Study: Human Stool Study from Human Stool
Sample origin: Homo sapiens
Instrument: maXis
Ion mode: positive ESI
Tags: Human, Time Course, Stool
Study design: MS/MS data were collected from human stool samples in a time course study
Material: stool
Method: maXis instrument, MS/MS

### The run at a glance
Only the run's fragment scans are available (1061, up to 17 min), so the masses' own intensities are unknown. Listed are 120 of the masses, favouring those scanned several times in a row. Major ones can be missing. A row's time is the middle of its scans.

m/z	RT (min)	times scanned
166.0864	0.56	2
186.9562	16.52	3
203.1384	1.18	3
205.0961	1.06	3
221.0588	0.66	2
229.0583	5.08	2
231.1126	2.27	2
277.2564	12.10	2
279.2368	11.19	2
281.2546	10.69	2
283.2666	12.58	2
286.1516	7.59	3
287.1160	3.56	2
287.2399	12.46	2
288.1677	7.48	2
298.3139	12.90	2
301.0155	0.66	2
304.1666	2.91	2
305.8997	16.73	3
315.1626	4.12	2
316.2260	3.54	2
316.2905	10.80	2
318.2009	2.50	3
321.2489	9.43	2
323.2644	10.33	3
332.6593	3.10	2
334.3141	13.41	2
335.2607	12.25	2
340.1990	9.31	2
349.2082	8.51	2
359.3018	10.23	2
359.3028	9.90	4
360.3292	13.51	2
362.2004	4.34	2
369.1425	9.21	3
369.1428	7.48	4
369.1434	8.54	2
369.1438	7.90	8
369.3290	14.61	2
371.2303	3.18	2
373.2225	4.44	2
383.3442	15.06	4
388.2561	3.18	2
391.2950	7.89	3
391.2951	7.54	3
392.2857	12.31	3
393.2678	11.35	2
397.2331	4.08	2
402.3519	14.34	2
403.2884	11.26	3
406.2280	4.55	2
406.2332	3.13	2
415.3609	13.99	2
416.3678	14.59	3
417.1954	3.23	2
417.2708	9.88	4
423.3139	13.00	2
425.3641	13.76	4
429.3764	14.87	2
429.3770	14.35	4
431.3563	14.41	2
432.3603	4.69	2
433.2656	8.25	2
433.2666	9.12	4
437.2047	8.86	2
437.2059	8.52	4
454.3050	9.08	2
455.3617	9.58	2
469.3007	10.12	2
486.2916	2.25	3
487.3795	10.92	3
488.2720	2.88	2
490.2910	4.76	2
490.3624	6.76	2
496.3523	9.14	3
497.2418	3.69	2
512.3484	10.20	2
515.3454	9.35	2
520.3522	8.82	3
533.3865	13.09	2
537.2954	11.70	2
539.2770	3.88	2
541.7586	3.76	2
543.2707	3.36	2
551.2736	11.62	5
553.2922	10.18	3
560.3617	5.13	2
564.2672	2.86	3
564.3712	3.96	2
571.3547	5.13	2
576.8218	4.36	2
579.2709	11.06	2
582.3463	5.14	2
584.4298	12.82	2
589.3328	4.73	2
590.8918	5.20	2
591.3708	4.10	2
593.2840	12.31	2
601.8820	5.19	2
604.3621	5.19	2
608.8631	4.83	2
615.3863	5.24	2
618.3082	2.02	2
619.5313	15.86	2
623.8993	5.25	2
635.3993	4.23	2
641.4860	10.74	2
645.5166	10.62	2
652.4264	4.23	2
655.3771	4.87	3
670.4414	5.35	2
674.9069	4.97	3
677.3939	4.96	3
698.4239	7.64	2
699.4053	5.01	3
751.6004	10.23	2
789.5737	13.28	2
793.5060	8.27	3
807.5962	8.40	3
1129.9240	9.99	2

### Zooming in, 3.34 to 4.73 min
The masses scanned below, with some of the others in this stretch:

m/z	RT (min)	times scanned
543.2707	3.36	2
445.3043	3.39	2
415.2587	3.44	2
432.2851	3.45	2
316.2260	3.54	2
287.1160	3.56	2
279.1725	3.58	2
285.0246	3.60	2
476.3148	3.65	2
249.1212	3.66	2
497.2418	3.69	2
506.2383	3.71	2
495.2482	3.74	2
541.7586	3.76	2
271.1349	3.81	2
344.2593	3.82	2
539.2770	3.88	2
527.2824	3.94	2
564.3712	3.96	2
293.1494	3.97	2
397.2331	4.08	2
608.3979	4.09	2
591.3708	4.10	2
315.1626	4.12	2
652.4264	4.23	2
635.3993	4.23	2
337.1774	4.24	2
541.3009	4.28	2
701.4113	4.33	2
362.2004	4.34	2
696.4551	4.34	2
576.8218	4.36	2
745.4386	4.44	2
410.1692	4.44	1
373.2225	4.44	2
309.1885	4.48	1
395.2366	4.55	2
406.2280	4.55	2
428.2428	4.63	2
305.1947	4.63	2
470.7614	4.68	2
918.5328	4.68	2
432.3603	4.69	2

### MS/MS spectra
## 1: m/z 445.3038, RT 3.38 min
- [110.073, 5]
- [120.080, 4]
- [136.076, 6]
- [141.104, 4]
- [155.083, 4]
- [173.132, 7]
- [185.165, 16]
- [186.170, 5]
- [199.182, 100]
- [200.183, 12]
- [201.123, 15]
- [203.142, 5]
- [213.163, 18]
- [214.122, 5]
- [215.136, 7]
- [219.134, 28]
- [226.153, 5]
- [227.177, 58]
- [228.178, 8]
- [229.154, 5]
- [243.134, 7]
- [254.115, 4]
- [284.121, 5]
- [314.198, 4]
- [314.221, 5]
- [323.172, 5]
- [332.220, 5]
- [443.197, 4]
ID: Likely formula C21H40N4O6 ([M+H]+, ion C21H41N4O6+).
Assigned peaks: 120.080 C8H10N+ | 136.076 C8H10NO+ | 141.104 C7H13N2O+ | 155.083 C7H11N2O2+ | 173.132 C13H17+ | 185.165 C10H21N2O+ | 199.182 C11H23N2O+ | 201.123 C9H17N2O3+ | 203.142 C14H19O+ | 213.163 C16H21+ | 214.122 C14H16NO+ | 219.134 C9H19N2O4+ | 226.153 C11H20N3O2+ | 227.177 C12H23N2O2+ | 229.154 C11H21N2O3+ | 243.134 C11H19N2O4+ | 314.198 C16H28NO5+ | 314.221 C19H28N3O+

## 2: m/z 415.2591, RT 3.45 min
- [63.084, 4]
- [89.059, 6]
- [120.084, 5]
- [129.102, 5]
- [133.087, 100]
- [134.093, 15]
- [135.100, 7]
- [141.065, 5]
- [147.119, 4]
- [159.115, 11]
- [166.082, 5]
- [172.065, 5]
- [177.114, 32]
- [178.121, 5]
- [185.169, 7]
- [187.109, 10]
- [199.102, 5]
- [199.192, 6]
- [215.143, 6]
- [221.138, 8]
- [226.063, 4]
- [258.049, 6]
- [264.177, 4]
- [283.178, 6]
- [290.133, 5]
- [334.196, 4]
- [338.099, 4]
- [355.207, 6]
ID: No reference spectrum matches. No confident formula. Small ions: 135.100 C6H15O3+, 89.059 C4H9O2+.

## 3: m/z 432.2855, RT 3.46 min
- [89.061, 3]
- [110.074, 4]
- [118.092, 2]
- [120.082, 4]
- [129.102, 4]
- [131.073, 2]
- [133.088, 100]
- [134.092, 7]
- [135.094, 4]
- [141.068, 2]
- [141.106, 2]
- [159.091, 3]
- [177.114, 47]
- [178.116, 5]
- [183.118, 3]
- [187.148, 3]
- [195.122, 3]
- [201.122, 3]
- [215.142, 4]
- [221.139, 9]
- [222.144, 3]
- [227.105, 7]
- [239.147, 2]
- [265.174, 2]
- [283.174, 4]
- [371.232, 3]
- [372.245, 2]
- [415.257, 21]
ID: Likely Nonaethylene glycol, OCCOCCOCCOCCOCCOCCOCCOCCOCCO (C18H38O10, [M+NH4]+). Class: Organooxygen compounds.
Structure candidates for C18H38O10 [M+NH4]+, most likely first: Nonaethylene glycol, OCCOCCOCCOCCOCCOCCOCCOCCOCCO: 0.88 | other: 0.12
Assigned peaks: 133.088 C6H13O3+ (*CCOCCOCCO) | 177.114 C8H17O4+ (*CCOCCOCCOCCO) | 221.139 C10H21O5+ (*CCOCCOCCOCCOCCO) | 227.105 C15H15O2+ | 415.257 C18H39O10+ loss of NH3

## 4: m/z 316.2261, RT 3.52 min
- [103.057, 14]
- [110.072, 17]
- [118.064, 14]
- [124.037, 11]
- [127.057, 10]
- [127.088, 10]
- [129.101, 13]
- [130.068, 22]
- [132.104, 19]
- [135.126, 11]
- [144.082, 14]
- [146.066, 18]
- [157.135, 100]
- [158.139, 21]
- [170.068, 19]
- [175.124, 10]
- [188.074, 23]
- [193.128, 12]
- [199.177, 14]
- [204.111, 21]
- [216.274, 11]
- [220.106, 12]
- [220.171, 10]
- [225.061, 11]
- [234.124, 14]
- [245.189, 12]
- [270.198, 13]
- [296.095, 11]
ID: The ion is C20H30NO2+. This scan alone may not settle the call. Much of the strong signal is not assigned to this ion.

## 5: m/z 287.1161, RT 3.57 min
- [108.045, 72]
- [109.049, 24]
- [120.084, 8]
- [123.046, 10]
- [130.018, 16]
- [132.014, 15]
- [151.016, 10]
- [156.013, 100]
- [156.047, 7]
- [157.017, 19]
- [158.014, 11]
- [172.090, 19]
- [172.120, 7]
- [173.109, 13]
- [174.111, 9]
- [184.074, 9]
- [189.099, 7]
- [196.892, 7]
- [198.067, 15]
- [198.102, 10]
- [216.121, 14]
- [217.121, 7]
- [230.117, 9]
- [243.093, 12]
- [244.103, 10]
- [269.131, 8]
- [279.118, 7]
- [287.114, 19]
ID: The ion is C14H15N4O3+.

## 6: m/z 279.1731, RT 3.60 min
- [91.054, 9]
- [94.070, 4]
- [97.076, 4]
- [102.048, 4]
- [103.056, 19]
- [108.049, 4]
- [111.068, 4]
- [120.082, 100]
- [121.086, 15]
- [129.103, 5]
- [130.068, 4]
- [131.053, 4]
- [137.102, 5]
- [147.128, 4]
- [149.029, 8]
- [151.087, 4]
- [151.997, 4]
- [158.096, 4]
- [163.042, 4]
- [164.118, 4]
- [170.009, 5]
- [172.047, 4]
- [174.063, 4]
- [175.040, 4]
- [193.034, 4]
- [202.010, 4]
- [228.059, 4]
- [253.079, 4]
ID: Tentatively 2-[[(2S)-2-amino-3-phenylpropanoyl]amino]hexanoic acid, CCCCC(NC(=O)C(N)Cc1ccccc1)C(=O)O or a related isomer (C15H22N2O3, [M+H]+). Class: Carboxylic acids and derivatives. This scan alone may not settle the call.
Assigned peaks: 91.054 C7H7+ | 103.056 C8H7+ | 120.082 C8H10N+ | 129.103 C6H13N2O+

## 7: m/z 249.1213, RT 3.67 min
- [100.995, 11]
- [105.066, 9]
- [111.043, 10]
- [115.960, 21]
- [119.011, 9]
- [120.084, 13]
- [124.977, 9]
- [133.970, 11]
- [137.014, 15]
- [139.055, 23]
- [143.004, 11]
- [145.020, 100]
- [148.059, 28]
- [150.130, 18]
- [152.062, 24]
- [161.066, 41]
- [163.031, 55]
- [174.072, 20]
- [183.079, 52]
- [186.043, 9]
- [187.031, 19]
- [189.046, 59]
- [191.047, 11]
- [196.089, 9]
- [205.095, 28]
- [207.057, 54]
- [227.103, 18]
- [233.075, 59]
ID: Reads as calcium adduct ion (CaC10H24NOCl+).

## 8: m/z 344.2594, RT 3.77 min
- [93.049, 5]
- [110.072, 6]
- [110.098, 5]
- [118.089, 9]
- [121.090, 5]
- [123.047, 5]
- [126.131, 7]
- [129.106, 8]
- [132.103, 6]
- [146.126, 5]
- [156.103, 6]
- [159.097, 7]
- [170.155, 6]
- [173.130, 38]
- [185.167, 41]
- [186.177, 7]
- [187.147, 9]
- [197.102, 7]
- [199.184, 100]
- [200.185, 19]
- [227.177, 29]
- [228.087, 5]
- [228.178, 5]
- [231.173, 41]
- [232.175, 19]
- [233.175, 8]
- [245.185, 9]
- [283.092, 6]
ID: Best ion formula, uncertain: C22H34NO2+. This scan alone may not settle the call. Much of the strong signal is not assigned to this ion.

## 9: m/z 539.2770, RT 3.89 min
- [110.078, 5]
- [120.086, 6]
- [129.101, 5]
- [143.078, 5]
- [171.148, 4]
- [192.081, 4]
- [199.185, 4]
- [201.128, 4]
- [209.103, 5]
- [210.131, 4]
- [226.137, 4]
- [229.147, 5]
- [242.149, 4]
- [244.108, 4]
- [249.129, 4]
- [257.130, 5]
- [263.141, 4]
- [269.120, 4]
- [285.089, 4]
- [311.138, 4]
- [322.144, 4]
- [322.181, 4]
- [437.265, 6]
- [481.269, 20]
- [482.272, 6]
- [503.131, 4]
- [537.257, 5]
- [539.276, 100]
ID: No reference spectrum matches. Formula candidates: C27H43N2O7S+, score 0.10.

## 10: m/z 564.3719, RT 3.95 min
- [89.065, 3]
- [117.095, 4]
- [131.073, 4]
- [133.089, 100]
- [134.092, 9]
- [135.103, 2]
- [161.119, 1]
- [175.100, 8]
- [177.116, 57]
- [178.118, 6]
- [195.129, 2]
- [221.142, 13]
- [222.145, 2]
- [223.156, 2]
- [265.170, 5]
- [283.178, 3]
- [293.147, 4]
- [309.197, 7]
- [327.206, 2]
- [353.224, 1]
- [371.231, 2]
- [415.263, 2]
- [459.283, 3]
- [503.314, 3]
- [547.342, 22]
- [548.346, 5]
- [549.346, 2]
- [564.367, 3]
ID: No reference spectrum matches. Formula candidates: C28H54NO10+, score 0.53. The first would be C28H50O10 as [M+NH4]+. Precursor loses NH3 to 547.342.

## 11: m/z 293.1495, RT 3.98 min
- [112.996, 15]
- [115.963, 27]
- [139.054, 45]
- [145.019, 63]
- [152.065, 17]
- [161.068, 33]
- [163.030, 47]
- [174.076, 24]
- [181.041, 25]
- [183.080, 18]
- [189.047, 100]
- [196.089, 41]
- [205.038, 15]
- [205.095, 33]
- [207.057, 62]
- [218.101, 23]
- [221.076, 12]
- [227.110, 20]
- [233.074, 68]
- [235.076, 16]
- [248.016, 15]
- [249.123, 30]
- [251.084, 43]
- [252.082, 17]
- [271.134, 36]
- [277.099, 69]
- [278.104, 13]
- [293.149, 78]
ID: Reads as calcium adduct ion (CaC15H25O3+).

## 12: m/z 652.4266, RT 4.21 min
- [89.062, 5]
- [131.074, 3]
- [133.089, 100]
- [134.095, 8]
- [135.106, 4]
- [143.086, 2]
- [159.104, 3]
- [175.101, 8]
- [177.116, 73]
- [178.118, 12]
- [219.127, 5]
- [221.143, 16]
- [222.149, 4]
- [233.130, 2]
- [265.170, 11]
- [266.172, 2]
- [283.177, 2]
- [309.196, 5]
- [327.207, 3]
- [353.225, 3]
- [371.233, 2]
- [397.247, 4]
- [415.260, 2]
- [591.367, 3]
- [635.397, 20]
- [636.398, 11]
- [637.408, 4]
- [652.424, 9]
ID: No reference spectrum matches. Formula candidates: C38H58N3O6+, score 0.08. Precursor loses NH3 to 635.397.

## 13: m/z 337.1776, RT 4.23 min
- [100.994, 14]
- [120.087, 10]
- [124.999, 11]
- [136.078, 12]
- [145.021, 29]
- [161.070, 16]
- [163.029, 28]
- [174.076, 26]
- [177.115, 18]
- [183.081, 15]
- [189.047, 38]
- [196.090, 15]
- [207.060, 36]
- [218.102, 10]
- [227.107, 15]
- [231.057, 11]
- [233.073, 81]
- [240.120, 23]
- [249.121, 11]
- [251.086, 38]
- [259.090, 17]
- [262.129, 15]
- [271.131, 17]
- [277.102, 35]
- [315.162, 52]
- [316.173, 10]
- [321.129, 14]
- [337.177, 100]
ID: Reads as calcium adduct ion (CaC17H29O4+).

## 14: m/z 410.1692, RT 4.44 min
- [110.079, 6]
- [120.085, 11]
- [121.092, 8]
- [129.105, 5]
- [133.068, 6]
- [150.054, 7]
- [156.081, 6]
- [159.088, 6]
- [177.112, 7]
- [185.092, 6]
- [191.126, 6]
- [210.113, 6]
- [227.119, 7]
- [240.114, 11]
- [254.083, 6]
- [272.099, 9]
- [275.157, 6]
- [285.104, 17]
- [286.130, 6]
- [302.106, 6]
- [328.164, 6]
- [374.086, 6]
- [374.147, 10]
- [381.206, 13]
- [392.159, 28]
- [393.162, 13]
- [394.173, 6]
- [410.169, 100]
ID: Formula C20H22F3N3O3 ([M+H]+), rings plus double bonds: 10. No structure assigned.
Assigned peaks: 110.079 C4H10F2N+ | 133.068 C6H10FO2+ | 191.126 C10H17F2O+ | 210.113 C11H16NO3+ | 254.083 C15H12NO3+ | 374.147 C20H19F3N3O+ loss of 2 H2O | 392.159 C20H21F3N3O2+ loss of H2O | 410.169 C20H23F3N3O3+ precursor

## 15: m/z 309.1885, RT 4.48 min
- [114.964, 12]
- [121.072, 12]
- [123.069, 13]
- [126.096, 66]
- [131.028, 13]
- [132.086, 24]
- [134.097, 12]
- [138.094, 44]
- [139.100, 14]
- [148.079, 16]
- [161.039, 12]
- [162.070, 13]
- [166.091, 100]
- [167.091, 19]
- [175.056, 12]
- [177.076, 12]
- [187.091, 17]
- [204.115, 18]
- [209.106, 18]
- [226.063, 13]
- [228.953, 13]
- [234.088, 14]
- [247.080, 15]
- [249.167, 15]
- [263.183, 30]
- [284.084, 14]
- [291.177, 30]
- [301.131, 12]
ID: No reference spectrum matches. No confident formula. Precursor loses H2O to 291.177, CH2O2 to 263.183, C2H4O2 to 249.167.

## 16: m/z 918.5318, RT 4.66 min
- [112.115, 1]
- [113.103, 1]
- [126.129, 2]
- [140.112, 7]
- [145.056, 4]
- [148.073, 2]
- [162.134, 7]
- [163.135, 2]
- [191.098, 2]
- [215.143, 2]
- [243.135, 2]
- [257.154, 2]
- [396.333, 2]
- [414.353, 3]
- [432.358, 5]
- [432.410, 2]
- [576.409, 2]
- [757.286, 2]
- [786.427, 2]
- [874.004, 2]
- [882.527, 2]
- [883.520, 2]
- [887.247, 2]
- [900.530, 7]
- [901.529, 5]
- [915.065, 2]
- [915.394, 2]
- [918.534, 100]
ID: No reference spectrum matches. No confident formula. Precursor loses H2O to 900.530. Small ions: 126.129 C8H16N+.

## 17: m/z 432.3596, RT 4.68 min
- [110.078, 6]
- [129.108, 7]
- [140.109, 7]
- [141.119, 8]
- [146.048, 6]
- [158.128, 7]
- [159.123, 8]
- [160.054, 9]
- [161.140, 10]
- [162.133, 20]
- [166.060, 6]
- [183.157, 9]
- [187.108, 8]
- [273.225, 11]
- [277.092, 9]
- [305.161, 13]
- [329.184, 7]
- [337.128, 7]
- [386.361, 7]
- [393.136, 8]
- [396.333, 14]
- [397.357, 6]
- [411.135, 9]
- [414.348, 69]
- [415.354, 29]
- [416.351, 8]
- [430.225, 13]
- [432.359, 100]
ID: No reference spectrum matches. Formula candidates: C26H46N3O2+, score 0.23. Precursor loses H2O to 414.348. Small ions: 161.140 C6H17N4O+.

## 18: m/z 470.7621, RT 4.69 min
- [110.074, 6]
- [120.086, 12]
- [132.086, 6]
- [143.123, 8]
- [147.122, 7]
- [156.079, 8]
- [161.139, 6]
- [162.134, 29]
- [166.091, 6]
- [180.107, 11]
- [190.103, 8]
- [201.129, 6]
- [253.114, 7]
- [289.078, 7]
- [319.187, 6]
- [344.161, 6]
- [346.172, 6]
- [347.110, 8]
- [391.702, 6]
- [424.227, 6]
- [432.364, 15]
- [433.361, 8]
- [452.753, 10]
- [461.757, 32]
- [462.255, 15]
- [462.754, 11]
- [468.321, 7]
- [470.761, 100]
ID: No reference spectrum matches. No confident formula. Precursor loses H2O to 452.753. Small ions: 161.139 C6H17N4O+.

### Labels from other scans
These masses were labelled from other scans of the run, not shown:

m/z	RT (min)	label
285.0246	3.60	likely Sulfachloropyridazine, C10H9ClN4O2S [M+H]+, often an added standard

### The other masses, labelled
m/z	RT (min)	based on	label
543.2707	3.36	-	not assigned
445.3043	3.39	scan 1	probably C21H40N4O6 [M+H]+
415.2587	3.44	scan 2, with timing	probably [M+H]+ of the molecule that gives 432.2851 (likely Nonaethylene glycol), usually a lab contaminant
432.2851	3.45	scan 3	likely Nonaethylene glycol, C18H38O10 [M+NH4]+, usually a lab contaminant
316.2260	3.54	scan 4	probably C20H30NO2+ (the spectrum may be mixed)
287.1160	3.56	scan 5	probably C14H15N4O3+
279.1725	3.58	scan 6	tentatively 2-[[(2S)-2-amino-3-phenylpropanoyl]amino]hexanoic acid or an isomer, C15H22N2O3 [M+H]+
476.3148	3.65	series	probably a PEG-type polymer or detergent, one of a series with steps of C2H4O
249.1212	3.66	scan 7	probably a calcium adduct ion, in a PEG-type series, so probably a contaminant
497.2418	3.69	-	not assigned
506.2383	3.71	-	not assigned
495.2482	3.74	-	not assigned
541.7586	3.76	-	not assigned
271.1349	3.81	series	probably a PEG-type polymer or detergent, one of a series with steps of C2H4O
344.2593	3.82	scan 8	tentatively C22H34NO2+ (the spectrum may be mixed)
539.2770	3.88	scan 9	not assigned
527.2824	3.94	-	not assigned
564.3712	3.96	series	probably a PEG-type polymer or detergent, one of a series with steps of C2H4O
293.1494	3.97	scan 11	probably a calcium adduct ion, in a PEG-type series, so probably a contaminant
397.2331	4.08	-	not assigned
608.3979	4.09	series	probably a PEG-type polymer or detergent, one of a series with steps of C2H4O
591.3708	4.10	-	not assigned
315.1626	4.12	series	probably a PEG-type polymer or detergent, one of a series with steps of C2H4O
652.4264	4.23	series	probably a PEG-type polymer or detergent, one of a series with steps of C2H4O
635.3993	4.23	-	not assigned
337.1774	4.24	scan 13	probably a calcium adduct ion, in a PEG-type series, so probably a contaminant
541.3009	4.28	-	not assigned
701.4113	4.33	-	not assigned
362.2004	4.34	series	probably a PEG-type polymer or detergent, one of a series with steps of C2H4O
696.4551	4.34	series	probably a PEG-type polymer or detergent, one of a series with steps of C2H4O
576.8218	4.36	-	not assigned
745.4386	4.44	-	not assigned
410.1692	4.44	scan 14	probably C20H22F3N3O3 [M+H]+
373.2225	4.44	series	probably a PEG-type polymer or detergent, one of a series with steps of C2H4O
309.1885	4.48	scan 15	not assigned
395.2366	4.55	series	probably a PEG-type polymer or detergent, one of a series with steps of C2H4O
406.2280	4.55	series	probably a PEG-type polymer or detergent, one of a series with steps of C2H4O
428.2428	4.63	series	probably a PEG-type polymer or detergent, one of a series with steps of C2H4O
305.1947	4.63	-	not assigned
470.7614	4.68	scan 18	not assigned
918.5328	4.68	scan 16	not assigned
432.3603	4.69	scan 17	not assigned

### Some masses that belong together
- At 3.45 min, 2 masses probably come from one molecule, likely Nonaethylene glycol (C18H38O10), usually a lab contaminant: 432.2851 [M+NH4]+ and 415.2587 [M+H]+.